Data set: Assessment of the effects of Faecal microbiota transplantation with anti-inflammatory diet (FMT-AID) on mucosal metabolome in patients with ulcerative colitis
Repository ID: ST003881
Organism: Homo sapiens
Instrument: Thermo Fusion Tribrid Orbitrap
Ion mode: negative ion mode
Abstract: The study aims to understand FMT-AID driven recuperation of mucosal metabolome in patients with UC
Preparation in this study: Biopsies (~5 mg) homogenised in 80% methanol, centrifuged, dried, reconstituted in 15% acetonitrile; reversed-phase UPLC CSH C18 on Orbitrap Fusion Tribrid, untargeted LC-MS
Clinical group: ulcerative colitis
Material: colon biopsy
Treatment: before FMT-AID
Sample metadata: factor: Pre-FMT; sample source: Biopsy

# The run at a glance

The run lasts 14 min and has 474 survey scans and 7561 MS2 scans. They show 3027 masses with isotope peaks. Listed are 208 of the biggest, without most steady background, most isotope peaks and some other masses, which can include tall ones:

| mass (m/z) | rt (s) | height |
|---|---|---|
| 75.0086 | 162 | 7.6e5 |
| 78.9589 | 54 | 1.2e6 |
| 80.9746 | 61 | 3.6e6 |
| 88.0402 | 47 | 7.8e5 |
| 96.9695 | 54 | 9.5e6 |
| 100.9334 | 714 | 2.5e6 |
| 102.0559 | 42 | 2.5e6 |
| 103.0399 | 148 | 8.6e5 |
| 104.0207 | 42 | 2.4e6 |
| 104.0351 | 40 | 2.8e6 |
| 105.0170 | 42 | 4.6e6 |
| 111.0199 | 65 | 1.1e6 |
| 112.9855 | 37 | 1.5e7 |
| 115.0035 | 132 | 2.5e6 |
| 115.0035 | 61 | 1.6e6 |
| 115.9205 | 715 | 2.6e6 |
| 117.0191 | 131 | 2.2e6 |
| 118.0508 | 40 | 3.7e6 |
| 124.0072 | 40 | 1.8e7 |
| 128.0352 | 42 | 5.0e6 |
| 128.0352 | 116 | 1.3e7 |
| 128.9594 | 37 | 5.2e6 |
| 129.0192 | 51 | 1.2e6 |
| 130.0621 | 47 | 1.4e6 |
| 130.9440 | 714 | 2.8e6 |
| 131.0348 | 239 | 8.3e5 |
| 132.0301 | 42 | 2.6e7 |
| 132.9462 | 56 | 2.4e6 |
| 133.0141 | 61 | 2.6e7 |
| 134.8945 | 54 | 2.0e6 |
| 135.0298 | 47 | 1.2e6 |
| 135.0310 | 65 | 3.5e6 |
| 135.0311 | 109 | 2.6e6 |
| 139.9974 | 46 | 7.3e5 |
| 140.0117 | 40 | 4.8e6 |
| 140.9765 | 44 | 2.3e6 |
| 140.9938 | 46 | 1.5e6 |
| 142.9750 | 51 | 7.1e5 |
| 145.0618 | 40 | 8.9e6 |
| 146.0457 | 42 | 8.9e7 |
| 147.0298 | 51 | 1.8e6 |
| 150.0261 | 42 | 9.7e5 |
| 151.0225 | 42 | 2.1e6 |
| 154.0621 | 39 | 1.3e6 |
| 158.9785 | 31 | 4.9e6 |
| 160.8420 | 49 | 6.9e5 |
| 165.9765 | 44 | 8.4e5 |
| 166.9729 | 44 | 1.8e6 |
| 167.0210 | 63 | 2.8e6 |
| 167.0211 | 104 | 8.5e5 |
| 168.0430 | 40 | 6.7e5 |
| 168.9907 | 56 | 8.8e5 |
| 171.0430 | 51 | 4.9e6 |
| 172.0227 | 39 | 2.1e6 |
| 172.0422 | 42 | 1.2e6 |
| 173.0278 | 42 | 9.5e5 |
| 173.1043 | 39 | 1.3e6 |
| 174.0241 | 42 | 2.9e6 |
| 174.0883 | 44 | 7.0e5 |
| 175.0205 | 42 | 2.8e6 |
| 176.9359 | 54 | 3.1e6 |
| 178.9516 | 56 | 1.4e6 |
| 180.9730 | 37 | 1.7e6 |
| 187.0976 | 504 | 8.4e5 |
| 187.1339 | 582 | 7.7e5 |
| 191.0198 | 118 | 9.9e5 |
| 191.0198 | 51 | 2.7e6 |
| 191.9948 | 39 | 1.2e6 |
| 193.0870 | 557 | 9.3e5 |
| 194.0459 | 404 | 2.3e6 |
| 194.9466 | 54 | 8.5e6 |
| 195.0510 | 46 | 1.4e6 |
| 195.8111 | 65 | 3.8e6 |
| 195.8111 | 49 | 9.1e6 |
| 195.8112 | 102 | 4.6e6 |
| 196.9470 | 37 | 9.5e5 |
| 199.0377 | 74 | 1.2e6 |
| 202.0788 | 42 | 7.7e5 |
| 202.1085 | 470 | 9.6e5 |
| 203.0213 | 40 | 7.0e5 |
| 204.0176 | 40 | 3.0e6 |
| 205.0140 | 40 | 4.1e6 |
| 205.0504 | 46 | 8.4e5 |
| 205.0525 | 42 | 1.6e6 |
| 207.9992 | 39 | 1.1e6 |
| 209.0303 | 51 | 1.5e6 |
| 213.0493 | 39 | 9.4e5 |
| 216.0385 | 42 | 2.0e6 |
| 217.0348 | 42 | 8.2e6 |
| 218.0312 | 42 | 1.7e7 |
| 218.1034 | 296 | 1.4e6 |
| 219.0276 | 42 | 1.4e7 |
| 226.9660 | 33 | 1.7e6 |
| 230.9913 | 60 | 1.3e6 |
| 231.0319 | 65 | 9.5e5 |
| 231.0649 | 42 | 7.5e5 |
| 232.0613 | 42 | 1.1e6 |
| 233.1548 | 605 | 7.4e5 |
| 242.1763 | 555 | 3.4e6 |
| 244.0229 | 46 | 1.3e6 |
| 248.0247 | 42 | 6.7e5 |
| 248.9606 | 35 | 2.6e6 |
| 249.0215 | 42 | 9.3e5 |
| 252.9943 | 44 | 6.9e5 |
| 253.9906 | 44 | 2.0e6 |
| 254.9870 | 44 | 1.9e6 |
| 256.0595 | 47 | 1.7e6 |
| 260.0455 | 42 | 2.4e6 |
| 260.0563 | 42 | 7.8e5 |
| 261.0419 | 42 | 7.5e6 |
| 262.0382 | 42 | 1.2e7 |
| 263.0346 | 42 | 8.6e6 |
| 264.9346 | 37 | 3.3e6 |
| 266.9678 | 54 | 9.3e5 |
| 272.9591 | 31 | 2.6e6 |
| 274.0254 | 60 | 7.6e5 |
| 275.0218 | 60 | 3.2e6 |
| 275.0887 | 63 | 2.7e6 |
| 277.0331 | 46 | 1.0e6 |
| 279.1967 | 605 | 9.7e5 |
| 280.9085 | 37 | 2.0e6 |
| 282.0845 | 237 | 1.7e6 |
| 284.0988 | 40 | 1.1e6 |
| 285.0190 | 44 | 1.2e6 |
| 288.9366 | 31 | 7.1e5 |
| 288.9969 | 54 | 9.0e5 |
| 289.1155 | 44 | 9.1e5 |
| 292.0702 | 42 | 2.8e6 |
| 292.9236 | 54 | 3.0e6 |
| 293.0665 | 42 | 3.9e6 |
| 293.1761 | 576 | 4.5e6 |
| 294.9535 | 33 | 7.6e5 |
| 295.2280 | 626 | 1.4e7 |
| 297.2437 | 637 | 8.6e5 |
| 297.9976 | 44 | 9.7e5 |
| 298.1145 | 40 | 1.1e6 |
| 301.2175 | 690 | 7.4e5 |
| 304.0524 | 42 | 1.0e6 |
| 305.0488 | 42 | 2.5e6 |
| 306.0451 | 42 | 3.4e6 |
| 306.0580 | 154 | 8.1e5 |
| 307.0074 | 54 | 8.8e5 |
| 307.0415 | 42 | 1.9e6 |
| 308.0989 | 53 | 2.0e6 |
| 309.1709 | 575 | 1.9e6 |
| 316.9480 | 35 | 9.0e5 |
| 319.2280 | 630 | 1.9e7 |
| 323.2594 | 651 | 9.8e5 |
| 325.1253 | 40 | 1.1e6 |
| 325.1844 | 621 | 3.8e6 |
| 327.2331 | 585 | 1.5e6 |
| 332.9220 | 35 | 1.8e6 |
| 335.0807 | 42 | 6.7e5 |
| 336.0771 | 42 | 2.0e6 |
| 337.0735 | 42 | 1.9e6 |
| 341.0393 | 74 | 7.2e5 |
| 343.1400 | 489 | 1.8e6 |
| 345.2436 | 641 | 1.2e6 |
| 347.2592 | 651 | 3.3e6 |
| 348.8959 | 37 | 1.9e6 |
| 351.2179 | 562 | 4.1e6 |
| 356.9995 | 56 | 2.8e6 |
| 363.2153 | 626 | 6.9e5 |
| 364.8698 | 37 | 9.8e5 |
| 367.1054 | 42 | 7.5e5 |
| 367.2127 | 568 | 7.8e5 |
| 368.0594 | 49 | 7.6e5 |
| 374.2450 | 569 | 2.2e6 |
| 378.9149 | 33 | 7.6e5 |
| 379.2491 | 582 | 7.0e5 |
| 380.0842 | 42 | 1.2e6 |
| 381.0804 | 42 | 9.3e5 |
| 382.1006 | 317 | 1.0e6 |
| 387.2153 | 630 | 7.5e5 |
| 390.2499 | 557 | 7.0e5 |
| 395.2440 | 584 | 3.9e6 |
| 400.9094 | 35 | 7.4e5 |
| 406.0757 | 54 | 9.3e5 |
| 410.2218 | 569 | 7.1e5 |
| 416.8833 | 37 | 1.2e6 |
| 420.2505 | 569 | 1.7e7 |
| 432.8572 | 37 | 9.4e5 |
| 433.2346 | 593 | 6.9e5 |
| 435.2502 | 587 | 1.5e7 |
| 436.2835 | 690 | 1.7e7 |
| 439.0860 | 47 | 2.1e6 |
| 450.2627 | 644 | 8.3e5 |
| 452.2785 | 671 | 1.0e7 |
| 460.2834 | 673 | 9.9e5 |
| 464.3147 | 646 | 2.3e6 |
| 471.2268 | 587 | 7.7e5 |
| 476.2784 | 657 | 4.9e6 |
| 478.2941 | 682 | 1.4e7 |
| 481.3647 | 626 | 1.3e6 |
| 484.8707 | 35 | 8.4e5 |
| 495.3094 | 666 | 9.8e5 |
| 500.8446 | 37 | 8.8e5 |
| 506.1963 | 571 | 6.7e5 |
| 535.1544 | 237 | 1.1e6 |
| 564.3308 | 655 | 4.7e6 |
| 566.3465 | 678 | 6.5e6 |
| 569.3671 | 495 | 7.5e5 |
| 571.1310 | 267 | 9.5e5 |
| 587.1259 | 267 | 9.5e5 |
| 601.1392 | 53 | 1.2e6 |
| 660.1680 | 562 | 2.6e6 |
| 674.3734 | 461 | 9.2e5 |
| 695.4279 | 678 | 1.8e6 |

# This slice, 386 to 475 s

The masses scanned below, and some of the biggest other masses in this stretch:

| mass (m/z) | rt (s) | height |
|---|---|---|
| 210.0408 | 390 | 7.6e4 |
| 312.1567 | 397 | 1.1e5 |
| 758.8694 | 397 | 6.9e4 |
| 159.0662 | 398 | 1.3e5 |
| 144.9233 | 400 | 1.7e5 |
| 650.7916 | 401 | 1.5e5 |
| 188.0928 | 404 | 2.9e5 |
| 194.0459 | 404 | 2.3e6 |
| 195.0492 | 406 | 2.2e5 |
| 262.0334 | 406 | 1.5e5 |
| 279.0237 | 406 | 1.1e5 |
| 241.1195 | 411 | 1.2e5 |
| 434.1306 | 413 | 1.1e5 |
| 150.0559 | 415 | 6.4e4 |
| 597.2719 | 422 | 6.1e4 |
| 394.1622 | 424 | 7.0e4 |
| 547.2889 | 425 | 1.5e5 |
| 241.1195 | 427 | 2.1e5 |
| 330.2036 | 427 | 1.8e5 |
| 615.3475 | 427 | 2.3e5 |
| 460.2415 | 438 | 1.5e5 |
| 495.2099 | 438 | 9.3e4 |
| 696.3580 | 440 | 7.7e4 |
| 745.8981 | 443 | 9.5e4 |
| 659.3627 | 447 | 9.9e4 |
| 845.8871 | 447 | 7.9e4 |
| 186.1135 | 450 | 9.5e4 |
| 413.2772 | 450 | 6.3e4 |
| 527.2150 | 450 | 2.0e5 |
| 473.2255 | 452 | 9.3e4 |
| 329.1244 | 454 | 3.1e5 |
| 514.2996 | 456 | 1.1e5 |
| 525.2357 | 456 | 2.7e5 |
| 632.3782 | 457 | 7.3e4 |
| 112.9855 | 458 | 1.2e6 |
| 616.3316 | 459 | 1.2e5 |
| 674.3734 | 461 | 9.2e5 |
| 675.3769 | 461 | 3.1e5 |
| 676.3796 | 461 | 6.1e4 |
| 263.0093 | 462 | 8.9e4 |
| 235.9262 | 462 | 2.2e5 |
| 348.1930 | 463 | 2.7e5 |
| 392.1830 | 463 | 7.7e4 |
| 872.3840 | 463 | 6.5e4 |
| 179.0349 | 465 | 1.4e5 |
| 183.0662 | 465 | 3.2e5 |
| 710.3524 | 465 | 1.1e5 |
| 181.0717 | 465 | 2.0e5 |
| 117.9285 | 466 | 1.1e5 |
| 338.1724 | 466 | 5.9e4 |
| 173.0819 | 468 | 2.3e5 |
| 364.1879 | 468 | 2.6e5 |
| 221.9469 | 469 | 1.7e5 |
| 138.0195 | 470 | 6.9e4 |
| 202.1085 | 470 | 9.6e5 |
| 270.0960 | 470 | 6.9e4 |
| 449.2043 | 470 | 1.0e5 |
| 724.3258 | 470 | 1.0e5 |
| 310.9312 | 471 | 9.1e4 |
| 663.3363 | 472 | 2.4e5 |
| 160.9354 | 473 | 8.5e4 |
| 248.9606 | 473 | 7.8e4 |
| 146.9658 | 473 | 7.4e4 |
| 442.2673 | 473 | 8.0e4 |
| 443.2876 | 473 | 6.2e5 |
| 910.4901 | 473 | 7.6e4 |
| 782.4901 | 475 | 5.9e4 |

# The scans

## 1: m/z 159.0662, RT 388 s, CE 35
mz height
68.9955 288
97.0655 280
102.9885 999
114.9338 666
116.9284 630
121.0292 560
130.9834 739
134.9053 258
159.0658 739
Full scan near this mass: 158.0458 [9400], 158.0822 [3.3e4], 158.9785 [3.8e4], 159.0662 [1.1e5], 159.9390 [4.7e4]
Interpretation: The ion is C7H11O4-. A better scan would help confirm this. Much of the strong signal is not assigned to this ion.

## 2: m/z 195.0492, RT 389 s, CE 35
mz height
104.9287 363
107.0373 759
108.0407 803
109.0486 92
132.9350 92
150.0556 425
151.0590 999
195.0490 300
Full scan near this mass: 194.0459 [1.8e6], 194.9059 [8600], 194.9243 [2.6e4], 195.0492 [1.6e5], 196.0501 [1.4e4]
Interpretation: The ion is C9H8NO4-. The selected precursor is its M+1 isotope peak.

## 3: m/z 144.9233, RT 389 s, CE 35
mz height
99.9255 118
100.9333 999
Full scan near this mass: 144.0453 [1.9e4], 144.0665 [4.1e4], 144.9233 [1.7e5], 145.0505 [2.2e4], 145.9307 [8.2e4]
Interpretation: Likely inorganic or metal-containing ion. Estimated probability 0.80.

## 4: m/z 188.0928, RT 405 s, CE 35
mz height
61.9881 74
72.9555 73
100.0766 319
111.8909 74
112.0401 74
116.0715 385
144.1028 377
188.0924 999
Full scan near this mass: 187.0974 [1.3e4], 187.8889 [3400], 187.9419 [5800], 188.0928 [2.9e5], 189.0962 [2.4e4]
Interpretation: The ion is C8H14NO4-. Estimated probability 1.00.
Peak assignments: 100.0766: C5H10NO- loss of C3H4O3; 112.0401: C5H6NO2- loss of C3H8O2; 116.0715: C5H10NO2- loss of C3H4O2; 144.1028: C7H14NO2- loss of CO2; 188.0924: precursor

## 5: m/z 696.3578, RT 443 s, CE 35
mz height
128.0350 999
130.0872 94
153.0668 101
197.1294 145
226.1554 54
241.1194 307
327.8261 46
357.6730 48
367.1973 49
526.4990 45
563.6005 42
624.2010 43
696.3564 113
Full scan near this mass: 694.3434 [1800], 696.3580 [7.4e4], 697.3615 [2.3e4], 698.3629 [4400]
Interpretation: C31H50N7O11-; most likely C31H51N7O11 as [M-H]-. No structure assigned. Estimated probability 0.92. Class: Polypeptides.
Peak assignments: 128.0350: C5H6NO3-; 130.0872: C6H12NO2-; 153.0668: C7H9N2O2-; 197.1294: C10H17N2O2-; 226.1554: C11H20N3O2-; 696.3564: precursor

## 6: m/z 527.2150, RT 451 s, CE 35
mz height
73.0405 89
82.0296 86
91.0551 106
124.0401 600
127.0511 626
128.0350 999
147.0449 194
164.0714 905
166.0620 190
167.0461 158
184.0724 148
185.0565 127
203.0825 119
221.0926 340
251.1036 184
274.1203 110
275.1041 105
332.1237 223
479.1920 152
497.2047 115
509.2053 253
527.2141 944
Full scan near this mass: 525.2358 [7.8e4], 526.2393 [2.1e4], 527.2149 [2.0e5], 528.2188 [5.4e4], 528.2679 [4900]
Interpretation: C26H31N4O8-; most likely C26H32N4O8 as [M-H]-. No structure assigned. Estimated probability 0.99.
Ranked candidates for C26H32N4O8 [M-H]-: NC(Cc1ccccc1)C(=O)NC(CCC(=O)O)C(=O)NC(CO)C(=O)NC(Cc1ccccc1)C(=O)O (in silico) (18%); none of these (82%)
Peak assignments: 73.0405: C2H5N2O-; 82.0296: C4H4NO-; 91.0551: C7H7-; 124.0401: C6H6NO2-; 127.0511: C5H7N2O2-; 128.0350: C5H6NO3-; 147.0449: C9H7O2-; 164.0714: C9H10NO2-; 166.0620: C7H8N3O2-; 167.0461: C7H7N2O3-; 184.0724: C7H10N3O3-; 185.0565: C7H9N2O4-; 203.0825: C11H11N2O2-; 221.0926: C11H13N2O3-; 251.1036: C12H15N2O4-; 274.1203: C16H18O4-•; 275.1041: C14H15N2O4-; 332.1237: C16H18N3O5-; 479.1920: C25H27N4O6- loss of CH4O2; 527.2141: precursor

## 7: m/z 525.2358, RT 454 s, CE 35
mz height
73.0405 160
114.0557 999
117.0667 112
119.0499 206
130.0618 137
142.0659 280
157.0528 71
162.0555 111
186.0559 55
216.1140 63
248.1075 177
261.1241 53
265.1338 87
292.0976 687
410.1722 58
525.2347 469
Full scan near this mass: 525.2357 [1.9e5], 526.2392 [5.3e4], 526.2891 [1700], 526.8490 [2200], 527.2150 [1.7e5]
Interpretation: C27H33N4O7-; most likely C27H34N4O7 as [M-H]-. No structure assigned. Estimated probability 0.98.
Ranked candidates for C27H34N4O7 [M-H]-: CC(O)C(N)C(=O)NC(Cc1ccc(O)cc1)C(=O)NC(Cc1ccccc1)C(=O)N1CCCC1C(=O)O (in silico) (22%); none of these (78%)
Peak assignments: 73.0405: C2H5N2O-; 114.0557: C5H8NO2-; 117.0667: C4H9N2O2-; 119.0499: C8H7O-; 130.0618: C4H8N3O2-; 142.0659: C10H8N-; 162.0555: C9H8NO2-; 186.0559: C11H8NO2-; 216.1140: C12H14N3O-; 248.1075: C17H14NO-; 261.1241: C14H17N2O3-; 265.1338: C17H17N2O-; 292.0976: C18H14NO3-; 410.1722: C22H24N3O5-; 525.2347: precursor

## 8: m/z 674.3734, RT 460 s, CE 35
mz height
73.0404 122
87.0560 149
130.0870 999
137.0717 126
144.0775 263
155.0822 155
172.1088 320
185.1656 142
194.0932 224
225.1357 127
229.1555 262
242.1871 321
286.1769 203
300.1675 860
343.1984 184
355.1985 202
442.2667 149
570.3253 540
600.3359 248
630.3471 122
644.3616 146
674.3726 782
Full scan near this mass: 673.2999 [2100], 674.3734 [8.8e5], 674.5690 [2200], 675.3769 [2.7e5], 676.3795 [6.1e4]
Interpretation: The ion is C29H52N7O11-. Estimated probability 0.96.
Peak assignments: 73.0404: C2H5N2O-; 87.0560: C3H7N2O-; 130.0870: C6H12NO2-; 137.0717: C7H9N2O-; 144.0775: C5H10N3O2-; 155.0822: C7H11N2O2-; 172.1088: C7H14N3O2-; 185.1656: C10H21N2O-; 194.0932: C9H12N3O2-; 225.1357: C10H17N4O2-; 229.1555: C11H21N2O3-; 242.1871: C12H24N3O2-; 286.1769: C13H24N3O4-; 300.1675: C12H22N5O4-; 343.1984: C15H27N4O5-; 355.1985: C16H27N4O5-; 442.2667: C20H36N5O6-; 570.3253: C25H44N7O8-; 600.3359: C26H46N7O9- loss of C3H6O2; 644.3616: C28H50N7O10- loss of CH2O; 674.3726: precursor

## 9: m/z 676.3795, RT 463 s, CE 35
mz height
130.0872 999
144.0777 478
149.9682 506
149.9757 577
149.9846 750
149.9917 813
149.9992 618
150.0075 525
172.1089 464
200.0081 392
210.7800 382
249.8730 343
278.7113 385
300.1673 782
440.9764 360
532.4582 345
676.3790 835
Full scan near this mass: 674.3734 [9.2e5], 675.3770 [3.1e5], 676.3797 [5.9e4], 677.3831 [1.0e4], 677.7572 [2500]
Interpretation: Best ion formula, uncertain: C29H52N7O11-. The selected precursor is its M+2 isotope peak. Estimated probability 0.72.

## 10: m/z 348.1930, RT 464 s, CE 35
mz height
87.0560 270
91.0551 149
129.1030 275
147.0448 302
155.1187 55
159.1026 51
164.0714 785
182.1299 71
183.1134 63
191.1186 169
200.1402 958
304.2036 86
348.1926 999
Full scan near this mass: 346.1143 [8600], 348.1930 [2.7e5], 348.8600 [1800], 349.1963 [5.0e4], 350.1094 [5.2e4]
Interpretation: The ion is C18H26N3O4-. Estimated probability 1.00.
Peak assignments: 87.0560: C3H7N2O-; 91.0551: C7H7-; 129.1030: C6H13N2O-; 147.0448: C9H7O2-; 155.1187: C8H15N2O-; 159.1026: C8H15O3-; 164.0714: C9H10NO2-; 182.1299: C9H16N3O-; 183.1134: C9H15N2O2-; 191.1186: C11H15N2O-; 200.1402: C9H18N3O2-; 348.1926: precursor

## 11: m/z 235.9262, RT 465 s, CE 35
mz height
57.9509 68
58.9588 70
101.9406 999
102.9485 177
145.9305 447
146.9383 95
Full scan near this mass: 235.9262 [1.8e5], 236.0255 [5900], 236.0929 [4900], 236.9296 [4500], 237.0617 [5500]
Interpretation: Likely inorganic or metal-containing ion. Estimated probability 0.80.

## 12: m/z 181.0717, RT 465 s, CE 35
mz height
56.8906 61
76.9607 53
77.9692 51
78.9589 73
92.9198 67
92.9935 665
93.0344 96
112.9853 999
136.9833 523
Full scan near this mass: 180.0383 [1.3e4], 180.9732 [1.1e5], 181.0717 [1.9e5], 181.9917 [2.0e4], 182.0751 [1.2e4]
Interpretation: Best ion formula, uncertain: C6H13O6-. Much of the strong signal is not assigned to this ion.

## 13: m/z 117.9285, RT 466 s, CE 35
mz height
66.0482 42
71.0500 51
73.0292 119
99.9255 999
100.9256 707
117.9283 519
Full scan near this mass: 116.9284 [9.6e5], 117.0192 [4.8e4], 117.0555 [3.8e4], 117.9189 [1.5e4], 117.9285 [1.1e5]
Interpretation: Likely inorganic or metal-containing ion. Estimated probability 0.80.

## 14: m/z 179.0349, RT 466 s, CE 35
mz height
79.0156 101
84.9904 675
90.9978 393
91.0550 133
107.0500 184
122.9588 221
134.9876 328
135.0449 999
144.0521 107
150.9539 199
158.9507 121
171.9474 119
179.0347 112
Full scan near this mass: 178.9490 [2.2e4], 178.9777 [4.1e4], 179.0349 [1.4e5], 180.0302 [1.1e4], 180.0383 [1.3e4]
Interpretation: C9H7O4-; most likely C9H8O4 as [M-H]-. No structure assigned. Much of the strong signal is not assigned to this ion.

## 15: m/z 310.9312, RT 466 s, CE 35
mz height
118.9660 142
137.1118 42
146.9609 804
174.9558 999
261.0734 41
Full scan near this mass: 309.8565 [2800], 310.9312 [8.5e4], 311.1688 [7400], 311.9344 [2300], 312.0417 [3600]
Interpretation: Likely inorganic or metal-containing ion. Estimated probability 0.80.

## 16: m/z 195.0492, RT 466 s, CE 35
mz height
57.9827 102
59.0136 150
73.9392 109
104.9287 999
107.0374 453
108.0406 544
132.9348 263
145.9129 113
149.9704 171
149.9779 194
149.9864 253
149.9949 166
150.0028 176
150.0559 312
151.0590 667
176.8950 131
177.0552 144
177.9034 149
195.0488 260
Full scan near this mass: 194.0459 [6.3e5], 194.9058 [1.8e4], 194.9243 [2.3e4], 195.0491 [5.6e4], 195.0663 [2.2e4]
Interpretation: The ion is C9H8NO4-. The selected precursor is its M+1 isotope peak. The spectrum may be mixed.

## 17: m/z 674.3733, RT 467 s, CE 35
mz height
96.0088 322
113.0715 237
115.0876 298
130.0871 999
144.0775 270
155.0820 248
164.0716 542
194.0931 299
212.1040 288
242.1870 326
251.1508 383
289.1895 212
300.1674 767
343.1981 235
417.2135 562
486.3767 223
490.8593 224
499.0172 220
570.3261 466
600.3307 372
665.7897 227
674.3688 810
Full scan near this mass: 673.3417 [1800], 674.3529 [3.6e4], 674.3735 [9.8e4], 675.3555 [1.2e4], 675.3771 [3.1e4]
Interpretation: C29H52N7O11-; most likely C29H53N7O11 as [M-H]-. No structure assigned. A better scan would help confirm this. Estimated probability 0.90.
Peak assignments: 96.0088: C4H2NO2-; 113.0715: C5H9N2O-; 115.0876: C5H11N2O-; 130.0871: C6H12NO2-; 144.0775: C5H10N3O2-; 155.0820: C7H11N2O2-; 164.0716: C9H10NO2-; 194.0931: C9H12N3O2-; 212.1040: C9H14N3O3-; 242.1870: C12H24N3O2-; 251.1508: C12H19N4O2-; 300.1674: C12H22N5O4-; 343.1981: C15H27N4O5-; 486.3767: C23H48N7O4-; 674.3688: precursor

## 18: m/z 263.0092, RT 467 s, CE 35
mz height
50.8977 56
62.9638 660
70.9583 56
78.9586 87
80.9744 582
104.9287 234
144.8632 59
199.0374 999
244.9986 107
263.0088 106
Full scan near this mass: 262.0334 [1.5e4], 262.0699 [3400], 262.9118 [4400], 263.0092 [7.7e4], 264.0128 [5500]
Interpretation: Best ion formula, uncertain: C5H13O8P2-. Estimated probability 0.89.
Peak assignments: 78.9586: O3P-; 80.9744: H2O3P-; 244.9986: C5H11O7P2- loss of H2O; 263.0088: precursor

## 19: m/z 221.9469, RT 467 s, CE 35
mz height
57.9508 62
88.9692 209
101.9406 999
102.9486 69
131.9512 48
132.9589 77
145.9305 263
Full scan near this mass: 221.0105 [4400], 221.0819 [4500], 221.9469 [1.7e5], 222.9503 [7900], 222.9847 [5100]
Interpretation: Likely inorganic or metal-containing ion. Estimated probability 0.80.

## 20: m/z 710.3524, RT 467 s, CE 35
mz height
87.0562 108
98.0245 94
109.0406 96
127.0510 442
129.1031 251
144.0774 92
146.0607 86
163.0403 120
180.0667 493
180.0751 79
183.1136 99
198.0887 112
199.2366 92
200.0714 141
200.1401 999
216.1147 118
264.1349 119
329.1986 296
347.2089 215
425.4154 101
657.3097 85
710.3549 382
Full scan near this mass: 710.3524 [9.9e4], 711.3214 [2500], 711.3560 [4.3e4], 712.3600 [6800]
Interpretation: No formula scored well. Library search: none.

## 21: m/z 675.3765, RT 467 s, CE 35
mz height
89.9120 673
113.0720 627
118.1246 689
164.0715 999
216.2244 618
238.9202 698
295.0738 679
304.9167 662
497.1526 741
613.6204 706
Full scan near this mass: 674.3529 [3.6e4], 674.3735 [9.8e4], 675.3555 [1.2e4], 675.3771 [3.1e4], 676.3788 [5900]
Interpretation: The ion is C29H52N7O11-. The selected precursor is its M+1 isotope peak.

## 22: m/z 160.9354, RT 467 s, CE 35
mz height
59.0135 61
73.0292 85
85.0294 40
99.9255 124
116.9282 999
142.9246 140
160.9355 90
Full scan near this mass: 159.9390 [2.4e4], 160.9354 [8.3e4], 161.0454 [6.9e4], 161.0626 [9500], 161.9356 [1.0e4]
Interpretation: Likely inorganic or metal-containing ion. Estimated probability 0.80. The spectrum may be mixed.

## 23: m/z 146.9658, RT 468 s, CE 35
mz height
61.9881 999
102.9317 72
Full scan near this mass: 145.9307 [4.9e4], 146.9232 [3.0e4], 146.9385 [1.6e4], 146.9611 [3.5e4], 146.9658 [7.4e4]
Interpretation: Likely inorganic or metal-containing ion. A better scan would help confirm this. Estimated probability 0.78. The spectrum may be mixed.

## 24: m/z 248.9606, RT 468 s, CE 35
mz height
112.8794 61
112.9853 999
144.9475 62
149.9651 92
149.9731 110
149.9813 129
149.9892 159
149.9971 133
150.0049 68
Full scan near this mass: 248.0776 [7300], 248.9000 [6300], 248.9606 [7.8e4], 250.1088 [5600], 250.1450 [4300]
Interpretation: Likely inorganic or metal-containing ion. Estimated probability 0.80.

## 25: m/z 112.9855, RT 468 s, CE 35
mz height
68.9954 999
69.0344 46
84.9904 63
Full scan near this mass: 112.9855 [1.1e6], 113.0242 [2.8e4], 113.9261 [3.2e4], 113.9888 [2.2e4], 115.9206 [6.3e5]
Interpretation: Likely Trifluoroacetic acid, O=C(O)C(F)(F)F (C2HF3O2, [M-H]-). Estimated probability 0.81.
Ranked candidates for C2HF3O2 [M-H]-: Trifluoroacetic acid, O=C(O)C(F)(F)F (81%); none of these (19%)
Peak assignments: 68.9954: CF3- loss of CO2; 84.9904: CF3O- loss of CO

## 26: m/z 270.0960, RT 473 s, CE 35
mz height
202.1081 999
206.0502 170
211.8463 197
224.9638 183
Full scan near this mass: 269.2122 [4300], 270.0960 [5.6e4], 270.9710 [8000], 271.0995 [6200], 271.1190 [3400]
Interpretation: C10H17NNaO6-; most likely C9H17NO4 as [M-H+HCOONa]-. No structure assigned. Another ion of the same compound would help confirm this. Estimated probability 0.91.
Peak assignments: 202.1081: C9H16NO4- loss of CHNaO2

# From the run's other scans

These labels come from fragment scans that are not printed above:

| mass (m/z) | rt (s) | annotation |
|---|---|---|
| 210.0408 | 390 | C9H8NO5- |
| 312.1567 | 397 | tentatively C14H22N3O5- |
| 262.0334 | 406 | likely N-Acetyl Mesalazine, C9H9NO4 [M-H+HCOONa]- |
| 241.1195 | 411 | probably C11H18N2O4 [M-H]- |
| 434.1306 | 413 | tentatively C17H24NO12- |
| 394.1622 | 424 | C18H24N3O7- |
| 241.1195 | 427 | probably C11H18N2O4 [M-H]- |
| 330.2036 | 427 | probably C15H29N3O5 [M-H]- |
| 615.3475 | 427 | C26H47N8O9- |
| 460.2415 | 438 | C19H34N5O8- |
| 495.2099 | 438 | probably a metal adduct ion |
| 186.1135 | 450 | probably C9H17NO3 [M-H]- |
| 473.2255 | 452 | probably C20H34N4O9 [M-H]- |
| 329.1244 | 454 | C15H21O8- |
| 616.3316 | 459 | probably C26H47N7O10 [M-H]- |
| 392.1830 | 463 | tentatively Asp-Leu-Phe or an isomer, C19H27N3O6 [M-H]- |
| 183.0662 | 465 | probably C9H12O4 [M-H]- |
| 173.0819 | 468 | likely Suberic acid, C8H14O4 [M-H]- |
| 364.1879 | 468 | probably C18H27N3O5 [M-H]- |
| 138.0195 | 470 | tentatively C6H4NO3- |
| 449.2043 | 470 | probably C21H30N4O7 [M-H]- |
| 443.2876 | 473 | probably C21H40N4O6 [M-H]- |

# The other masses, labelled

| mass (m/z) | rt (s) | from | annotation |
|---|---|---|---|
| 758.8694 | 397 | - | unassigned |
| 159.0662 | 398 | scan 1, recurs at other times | probably C7H11O4- (the spectrum may be mixed) (perhaps background, or a peak's tail) |
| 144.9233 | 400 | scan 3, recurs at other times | probably an inorganic or metal-containing ion (perhaps background, or a peak's tail) |
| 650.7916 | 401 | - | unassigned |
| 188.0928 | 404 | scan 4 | C8H14NO4- |
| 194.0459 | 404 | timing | probably [M-H]- of the molecule that gives 262.0334 (likely N-Acetyl Mesalazine) |
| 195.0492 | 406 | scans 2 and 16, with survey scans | probably an isotope peak of 194.0459 |
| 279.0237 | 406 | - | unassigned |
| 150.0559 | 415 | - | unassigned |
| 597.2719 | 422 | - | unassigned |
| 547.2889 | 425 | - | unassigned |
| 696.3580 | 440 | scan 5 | probably C31H51N7O11 [M-H]- |
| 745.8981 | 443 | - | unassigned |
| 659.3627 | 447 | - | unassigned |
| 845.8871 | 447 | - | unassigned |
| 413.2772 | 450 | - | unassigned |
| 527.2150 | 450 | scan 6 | probably C26H32N4O8 [M-H]- |
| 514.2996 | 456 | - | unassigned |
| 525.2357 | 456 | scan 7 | probably C27H34N4O7 [M-H]- |
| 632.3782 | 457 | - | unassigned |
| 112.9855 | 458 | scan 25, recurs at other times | likely Trifluoroacetic acid, C2HF3O2 [M-H]-, usually a lab contaminant (perhaps background, or a peak's tail) |
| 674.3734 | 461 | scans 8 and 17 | probably C29H53N7O11 [M-H]- |
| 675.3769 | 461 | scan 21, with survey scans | probably an isotope peak of 674.3734 |
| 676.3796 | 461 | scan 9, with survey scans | probably an isotope peak of 674.3734 |
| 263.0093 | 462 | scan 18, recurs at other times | tentatively C5H13O8P2- (perhaps background, or a peak's tail) |
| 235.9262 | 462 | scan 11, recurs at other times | probably an inorganic or metal-containing ion (perhaps background, or a peak's tail) |
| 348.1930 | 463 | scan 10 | C18H26N3O4- |
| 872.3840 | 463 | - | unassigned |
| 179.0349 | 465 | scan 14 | probably C9H8O4 [M-H]- (the spectrum may be mixed) |
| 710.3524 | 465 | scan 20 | unassigned |
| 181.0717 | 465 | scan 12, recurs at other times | tentatively C6H13O6- (the spectrum may be mixed) (perhaps background, or a peak's tail) |
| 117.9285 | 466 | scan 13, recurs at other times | probably an inorganic or metal-containing ion (perhaps background, or a peak's tail) |
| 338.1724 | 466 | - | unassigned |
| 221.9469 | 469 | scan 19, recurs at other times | probably an inorganic or metal-containing ion (perhaps background, or a peak's tail) |
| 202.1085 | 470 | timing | probably [M-H]- of the molecule that gives 270.0960 (C9H17NO4) |
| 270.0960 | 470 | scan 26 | probably C9H17NO4 [M-H+HCOONa]- |
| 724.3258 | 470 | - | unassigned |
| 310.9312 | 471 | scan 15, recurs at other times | probably an inorganic or metal-containing ion (perhaps background, or a peak's tail) |
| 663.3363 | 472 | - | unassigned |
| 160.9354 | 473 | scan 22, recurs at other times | probably an inorganic or metal-containing ion (perhaps background, or a peak's tail) |
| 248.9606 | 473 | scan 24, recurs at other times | probably an inorganic or metal-containing ion (perhaps background, or a peak's tail) |
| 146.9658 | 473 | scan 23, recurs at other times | probably an inorganic or metal-containing ion (perhaps background, or a peak's tail) |
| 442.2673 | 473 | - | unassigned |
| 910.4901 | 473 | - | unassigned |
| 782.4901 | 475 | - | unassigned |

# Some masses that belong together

- At 406 s, 2 masses probably come from one molecule, likely N-Acetyl Mesalazine (C9H9NO4): 262.0334 [M-H+HCOONa]- and 194.0459 [M-H]-.
- At 470 s, 2 masses probably come from one molecule, C9H17NO4: 270.0960 [M-H+HCOONa]- and 202.1085 [M-H]-.